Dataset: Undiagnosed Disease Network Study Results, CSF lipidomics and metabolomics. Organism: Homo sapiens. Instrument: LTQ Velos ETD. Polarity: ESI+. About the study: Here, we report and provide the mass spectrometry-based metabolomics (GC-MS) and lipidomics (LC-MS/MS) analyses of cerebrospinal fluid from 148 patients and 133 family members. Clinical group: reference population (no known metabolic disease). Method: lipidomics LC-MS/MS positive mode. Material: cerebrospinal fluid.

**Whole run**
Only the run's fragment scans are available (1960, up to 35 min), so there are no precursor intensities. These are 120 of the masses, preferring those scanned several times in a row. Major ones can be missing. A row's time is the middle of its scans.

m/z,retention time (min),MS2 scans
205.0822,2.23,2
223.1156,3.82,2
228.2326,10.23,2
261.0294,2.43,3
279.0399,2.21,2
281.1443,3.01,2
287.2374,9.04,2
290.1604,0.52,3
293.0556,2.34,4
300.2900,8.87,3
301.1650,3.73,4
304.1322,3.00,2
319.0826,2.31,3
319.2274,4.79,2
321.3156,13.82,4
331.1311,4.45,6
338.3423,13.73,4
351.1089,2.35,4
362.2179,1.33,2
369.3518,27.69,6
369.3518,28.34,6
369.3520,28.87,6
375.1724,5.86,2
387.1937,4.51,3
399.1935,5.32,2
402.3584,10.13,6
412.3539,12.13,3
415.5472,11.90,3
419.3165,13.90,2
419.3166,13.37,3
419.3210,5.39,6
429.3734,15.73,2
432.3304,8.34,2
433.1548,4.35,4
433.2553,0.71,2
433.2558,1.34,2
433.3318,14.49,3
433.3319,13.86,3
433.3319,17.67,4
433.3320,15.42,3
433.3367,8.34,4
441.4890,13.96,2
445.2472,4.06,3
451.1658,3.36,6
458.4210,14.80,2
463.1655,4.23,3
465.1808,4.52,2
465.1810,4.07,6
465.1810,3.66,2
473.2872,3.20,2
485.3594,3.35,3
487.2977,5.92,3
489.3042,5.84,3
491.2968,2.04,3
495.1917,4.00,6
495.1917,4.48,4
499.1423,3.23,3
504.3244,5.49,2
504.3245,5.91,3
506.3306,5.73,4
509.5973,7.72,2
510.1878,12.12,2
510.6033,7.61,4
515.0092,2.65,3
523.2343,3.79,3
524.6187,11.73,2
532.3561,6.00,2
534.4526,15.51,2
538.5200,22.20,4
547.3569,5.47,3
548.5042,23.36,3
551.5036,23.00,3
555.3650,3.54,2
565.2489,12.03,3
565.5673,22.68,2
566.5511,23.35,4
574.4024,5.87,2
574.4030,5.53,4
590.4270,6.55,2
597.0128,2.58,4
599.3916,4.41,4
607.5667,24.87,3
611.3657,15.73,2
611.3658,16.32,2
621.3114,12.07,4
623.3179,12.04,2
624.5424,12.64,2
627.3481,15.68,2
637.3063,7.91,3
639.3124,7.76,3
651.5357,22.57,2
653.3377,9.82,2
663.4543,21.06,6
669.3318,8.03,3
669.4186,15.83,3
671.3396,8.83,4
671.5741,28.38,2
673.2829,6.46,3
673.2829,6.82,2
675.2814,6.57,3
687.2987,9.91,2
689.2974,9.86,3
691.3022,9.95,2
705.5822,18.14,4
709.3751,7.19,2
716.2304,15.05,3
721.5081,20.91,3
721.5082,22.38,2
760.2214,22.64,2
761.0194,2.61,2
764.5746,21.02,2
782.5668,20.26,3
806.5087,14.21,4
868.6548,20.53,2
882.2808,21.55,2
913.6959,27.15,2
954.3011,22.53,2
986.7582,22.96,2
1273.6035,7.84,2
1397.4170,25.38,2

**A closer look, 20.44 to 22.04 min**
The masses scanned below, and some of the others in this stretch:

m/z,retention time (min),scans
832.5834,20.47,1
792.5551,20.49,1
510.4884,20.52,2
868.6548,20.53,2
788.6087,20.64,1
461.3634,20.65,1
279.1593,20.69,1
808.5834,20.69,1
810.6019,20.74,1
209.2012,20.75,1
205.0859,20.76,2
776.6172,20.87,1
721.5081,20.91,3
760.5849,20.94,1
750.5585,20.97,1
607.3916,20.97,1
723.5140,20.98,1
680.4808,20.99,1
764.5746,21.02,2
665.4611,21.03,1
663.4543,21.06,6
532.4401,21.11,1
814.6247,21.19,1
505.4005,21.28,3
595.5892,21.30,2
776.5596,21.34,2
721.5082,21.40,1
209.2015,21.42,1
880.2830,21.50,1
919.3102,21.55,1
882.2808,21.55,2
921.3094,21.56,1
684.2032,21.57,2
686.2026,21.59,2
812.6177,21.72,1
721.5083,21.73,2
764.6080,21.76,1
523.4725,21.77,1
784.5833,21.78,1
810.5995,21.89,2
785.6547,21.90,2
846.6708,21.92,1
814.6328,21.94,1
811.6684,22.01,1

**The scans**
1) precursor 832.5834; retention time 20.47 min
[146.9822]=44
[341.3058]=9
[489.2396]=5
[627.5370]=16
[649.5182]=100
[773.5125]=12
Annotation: A weak lead: PC 38:4, C46H84NO8P, [M+Na]+. Estimated probability 0.50.
Fragment ions:
- 146.9822 = C2H5NaO4P+
- 341.3058 = C21H41O3+
- 489.2396 = C25H39NaO6P+
- 773.5125 = C43H75NaO8P+ (loss of C3H9N)

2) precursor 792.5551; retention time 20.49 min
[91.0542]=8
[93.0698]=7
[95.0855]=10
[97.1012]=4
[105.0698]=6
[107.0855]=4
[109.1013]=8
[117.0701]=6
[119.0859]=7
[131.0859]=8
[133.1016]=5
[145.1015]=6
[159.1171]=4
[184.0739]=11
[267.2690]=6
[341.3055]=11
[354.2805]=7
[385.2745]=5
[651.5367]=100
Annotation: Composition C45H79NO8P+; not identified further. Estimated probability 1.00. Likely class: Glycerophospholipids.
Fragment ions:
- 91.0542 = C7H7+
- 93.0698 = C7H9+
- 95.0855 = C7H11+
- 97.1012 = C7H13+
- 105.0698 = C8H9+
- 107.0855 = C8H11+
- 109.1013 = C8H13+
- 117.0701 = C9H9+
- 119.0859 = C9H11+
- 131.0859 = C10H11+
- 133.1016 = C10H13+
- 145.1015 = C11H13+
- 159.1171 = C12H15+
- 184.0739 = C5H15NO4P+
- 267.2690 = C18H35O+
- 341.3055 = C21H41O3+
- 354.2805 = C24H36NO+
- 385.2745 = C25H37O3+
- 651.5367 = C43H71O4+

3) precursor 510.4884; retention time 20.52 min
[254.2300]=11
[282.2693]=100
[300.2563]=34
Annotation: Best ion formula, uncertain: C32H64NO3+. This scan alone may not settle the call. Much of the strong signal is not assigned to this ion.

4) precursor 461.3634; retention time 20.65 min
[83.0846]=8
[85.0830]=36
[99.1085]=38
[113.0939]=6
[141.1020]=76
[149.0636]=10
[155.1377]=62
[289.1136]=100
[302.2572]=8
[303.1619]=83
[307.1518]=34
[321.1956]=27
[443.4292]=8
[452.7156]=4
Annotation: Composition C29H49O4+; not identified further. This scan alone may not settle the call. Much of the strong signal is not assigned to this ion.

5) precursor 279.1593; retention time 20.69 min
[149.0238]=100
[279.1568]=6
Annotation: C16H23O4+; most likely C16H22O4 as [M+H]+. No structure assigned. Estimated probability 0.90. Likely class: Benzene and substituted derivatives.
Fragment ions:
- 149.0238 = C8H5O3+
- 279.1568 = C16H23O4+ precursor
Candidates for C16H22O4 [M+H]+, with the chance of each:
- Diisobutyl phthalate, CC(C)COC(=O)c1ccccc1C(=O)OCC(C)C: 0.26
- Octyl hydrogen phthalate, CCCCCCCCOC(=O)c1ccccc1C(=O)O: 0.06
- Dibutyl phthalate, CCCCOC(=O)c1ccccc1C(=O)OCCCC: 0.06
- other: 0.62

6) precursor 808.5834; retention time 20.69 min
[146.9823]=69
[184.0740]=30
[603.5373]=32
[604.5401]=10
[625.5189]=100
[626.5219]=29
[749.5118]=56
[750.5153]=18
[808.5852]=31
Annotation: Composition C44H84NNaO8P+; not identified further. Estimated probability 0.95. Likely class: Glycerophospholipids.
Fragment ions:
- 146.9823 = C2H5NaO4P+
- 603.5373 = C39H71O4+
- 749.5118 = C41H75NaO8P+ (loss of C3H9N)
- 808.5852 = C44H84NNaO8P+ precursor

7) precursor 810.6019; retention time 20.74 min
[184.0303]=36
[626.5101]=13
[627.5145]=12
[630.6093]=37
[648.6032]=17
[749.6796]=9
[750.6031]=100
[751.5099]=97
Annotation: Best ion formula, uncertain: C46H85NO8P+. This scan alone may not settle the call.

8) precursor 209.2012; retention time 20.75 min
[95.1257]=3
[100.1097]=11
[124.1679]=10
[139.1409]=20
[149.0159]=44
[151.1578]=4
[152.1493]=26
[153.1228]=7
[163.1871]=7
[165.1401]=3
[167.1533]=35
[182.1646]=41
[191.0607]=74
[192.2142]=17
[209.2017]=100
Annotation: Best ion formula, uncertain: C13H25N2+. This scan alone may not settle the call.

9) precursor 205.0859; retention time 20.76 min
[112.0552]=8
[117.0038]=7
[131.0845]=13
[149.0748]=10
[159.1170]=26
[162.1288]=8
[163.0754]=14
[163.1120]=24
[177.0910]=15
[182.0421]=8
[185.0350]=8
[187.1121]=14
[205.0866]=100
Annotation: Best ion formula, uncertain: C12H13O3+. This scan alone may not settle the call.

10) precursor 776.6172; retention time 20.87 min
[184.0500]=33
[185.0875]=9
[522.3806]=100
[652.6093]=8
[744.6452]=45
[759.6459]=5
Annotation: Composition C43H87NO8P+; not identified further. This scan alone may not settle the call. Much of the strong signal is not assigned to this ion.

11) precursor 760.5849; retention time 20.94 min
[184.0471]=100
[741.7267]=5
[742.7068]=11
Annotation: Composition C42H83NO8P+; not identified further. This scan alone may not settle the call. Much of the strong signal is not assigned to this ion.

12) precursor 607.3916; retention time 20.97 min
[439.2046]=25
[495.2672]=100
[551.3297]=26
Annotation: C38H56O4P+; most likely C38H55O4P as [M+H]+. No structure assigned. Estimated probability 0.88. Likely class: Organic phosphoric acids and derivatives.
Fragment ions:
- 439.2046 = C26H32O4P+
- 495.2672 = C30H40O4P+
- 551.3297 = C34H48O4P+ (loss of C4H8)
Candidates for C38H55O4P [M+H]+, with the chance of each:
- CC(C)(C)c1ccc(OP(=O)(Oc2ccc(C(C)(C)C)cc2C(C)(C)C)Oc2ccc(C(C)(C)C)cc2C(C)(C)C)cc1 (in silico): 0.16
- (2-tert-butylphenyl) bis(2,4-ditert-butylphenyl) phosphate, CC(C)(C)c1ccc(OP(=O)(Oc2ccccc2C(C)(C)C)Oc2ccc(C(C)(C)C)cc2C(C)(C)C)c(C(C)(C)C)c1: 0.04
- other: 0.80

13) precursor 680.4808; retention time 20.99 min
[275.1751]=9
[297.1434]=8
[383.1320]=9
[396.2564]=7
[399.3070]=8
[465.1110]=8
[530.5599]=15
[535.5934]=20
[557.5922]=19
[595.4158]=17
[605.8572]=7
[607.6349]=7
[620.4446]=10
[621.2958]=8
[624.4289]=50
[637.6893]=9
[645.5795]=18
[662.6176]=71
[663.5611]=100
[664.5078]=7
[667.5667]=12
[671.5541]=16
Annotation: Best ion formula, uncertain: C42H67NO4P+. This ion alone may not settle the call.

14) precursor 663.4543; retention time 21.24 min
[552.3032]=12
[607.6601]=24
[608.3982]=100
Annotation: [M+H]+ of C42H63O4P, probably Tris(2,4-di-tert-butylphenyl)phosphate, CC(C)(C)c1ccc(OP(=O)(Oc2ccc(C(C)(C)C)cc2C(C)(C)C)Oc2ccc(C(C)(C)C)cc2C(C)(C)C)c(C(C)(C)C)c1. Estimated probability 0.78. Likely class: Organic phosphoric acids and derivatives. This scan alone may not settle the call.
Fragment ions:
- 608.3982 = C38H57O4P+•
Candidates for C42H63O4P [M+H]+, with the chance of each:
- Tris(2,4-di-tert-butylphenyl)phosphate, CC(C)(C)c1ccc(OP(=O)(Oc2ccc(C(C)(C)C)cc2C(C)(C)C)Oc2ccc(C(C)(C)C)cc2C(C)(C)C)c(C(C)(C)C)c1: 0.78
- other: 0.22

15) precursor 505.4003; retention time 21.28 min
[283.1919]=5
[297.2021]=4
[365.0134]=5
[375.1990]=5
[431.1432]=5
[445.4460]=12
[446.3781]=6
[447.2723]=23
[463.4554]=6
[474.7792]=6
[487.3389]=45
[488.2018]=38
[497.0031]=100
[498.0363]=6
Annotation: Best ion formula, uncertain: C30H53N2O4+. This scan alone may not settle the call.

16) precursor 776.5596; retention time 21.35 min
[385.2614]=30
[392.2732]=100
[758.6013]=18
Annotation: Best ion formula, uncertain: C45H79NO7P+. Estimated probability 0.79. Likely class: Glycerophospholipids. This scan alone may not settle the call.

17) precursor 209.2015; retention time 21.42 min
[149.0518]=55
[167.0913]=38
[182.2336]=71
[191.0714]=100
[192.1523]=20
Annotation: Composition C13H25N2+; not identified further. This scan alone may not settle the call.

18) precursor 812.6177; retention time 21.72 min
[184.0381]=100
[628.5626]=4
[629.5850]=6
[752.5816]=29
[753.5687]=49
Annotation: Likely the lipid PC 38:3 (C46H86NO8P, [M+H]+). Estimated probability 0.83.
Fragment ions:
- 184.0381 = C4H11NO5P+
- 629.5850 = C42H77O3+
- 753.5687 = C43H80NO7P+•

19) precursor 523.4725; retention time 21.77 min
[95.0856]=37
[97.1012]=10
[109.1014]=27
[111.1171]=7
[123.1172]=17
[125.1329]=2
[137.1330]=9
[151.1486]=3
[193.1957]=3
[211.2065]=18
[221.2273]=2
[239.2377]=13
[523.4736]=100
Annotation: Best ion formula, uncertain: C33H63O4+.
Fragment ions:
- 95.0856 = C7H11+
- 97.1012 = C7H13+
- 109.1014 = C8H13+
- 111.1171 = C8H15+
- 123.1172 = C9H15+
- 125.1329 = C9H17+
- 137.1330 = C10H17+
- 151.1486 = C11H19+
- 193.1957 = C14H25+
- 211.2065 = C14H27O+
- 221.2273 = C16H29+
- 239.2377 = C16H31O+
- 523.4736 = C33H63O4+ precursor

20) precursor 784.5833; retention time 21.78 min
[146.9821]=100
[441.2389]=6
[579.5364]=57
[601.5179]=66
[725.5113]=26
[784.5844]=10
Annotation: Best ion formula, uncertain: C42H84NNaO8P+. Estimated probability 0.63. Likely class: Glycerophospholipids.
Fragment ions:
- 146.9821 = C2H5NaO4P+
- 441.2389 = C21H39NaO6P+
- 725.5113 = C39H75NaO8P+ (loss of C3H9N)
- 784.5844 = C42H84NNaO8P+ precursor

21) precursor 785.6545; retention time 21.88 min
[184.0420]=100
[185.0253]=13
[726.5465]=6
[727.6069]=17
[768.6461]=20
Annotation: Composition C45H90N2O6P+; not identified further. This scan alone may not settle the call.

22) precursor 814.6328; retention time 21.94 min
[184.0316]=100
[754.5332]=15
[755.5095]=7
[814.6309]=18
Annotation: C46H89NO8P+; most likely C46H88NO8P as [M+H]+. No structure assigned. This scan alone may not settle the call. Estimated probability 0.74.

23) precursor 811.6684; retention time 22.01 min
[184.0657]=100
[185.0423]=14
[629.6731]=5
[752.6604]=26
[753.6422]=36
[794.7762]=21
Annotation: Likely the lipid SM 42:3;O2 (C47H91N2O6P, [M+H]+). This scan alone may not settle the call. Estimated probability 0.70.
Fragment ions:
- 629.6731 = C43H85N2+

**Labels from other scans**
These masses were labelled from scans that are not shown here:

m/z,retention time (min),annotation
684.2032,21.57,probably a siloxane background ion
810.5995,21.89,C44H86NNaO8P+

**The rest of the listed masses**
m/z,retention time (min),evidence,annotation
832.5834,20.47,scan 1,"tentatively PC 38:4, C46H84NO8P [M+Na]+"
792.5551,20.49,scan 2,C45H79NO8P+
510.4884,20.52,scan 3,tentatively C32H64NO3+ (the spectrum may be mixed)
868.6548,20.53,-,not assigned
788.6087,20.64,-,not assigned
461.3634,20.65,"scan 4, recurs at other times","probably C29H49O4+ (the spectrum may be mixed) (perhaps background, or a peak's tail)"
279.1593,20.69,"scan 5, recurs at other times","probably C16H22O4 [M+H]+ (perhaps background, or a peak's tail)"
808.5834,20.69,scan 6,C44H84NNaO8P+
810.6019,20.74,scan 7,tentatively C46H85NO8P+
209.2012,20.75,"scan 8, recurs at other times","tentatively C13H25N2+ (perhaps background, or a peak's tail)"
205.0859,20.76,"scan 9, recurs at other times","tentatively C12H13O3+ (perhaps background, or a peak's tail)"
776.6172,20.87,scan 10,probably C43H87NO8P+ (the spectrum may be mixed)
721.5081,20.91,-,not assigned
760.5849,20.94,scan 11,probably C42H83NO8P+ (the spectrum may be mixed)
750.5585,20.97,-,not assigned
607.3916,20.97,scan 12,probably C38H55O4P [M+H]+
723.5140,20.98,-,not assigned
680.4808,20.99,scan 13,tentatively C42H67NO4P+
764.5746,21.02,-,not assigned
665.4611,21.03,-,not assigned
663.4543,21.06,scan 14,"likely Tris(2,4-di-tert-butylphenyl)phosphate, C42H63O4P [M+H]+, usually a lab contaminant"
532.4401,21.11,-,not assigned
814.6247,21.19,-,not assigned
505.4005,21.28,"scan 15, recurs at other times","tentatively C30H53N2O4+ (perhaps background, or a peak's tail)"
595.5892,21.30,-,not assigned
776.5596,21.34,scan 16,tentatively C45H79NO7P+
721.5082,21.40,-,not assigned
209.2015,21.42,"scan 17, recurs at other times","probably C13H25N2+ (perhaps background, or a peak's tail)"
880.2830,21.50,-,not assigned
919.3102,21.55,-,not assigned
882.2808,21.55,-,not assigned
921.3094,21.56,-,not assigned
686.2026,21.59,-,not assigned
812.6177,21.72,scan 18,"likely PC 38:3, C46H86NO8P [M+H]+"
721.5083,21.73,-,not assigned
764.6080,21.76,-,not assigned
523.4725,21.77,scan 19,tentatively C33H63O4+
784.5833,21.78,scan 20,tentatively C42H84NNaO8P+
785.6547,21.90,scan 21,probably C45H90N2O6P+
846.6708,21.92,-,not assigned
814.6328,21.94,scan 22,probably C46H88NO8P [M+H]+
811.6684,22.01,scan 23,"likely SM 42:3;O2, C47H91N2O6P [M+H]+"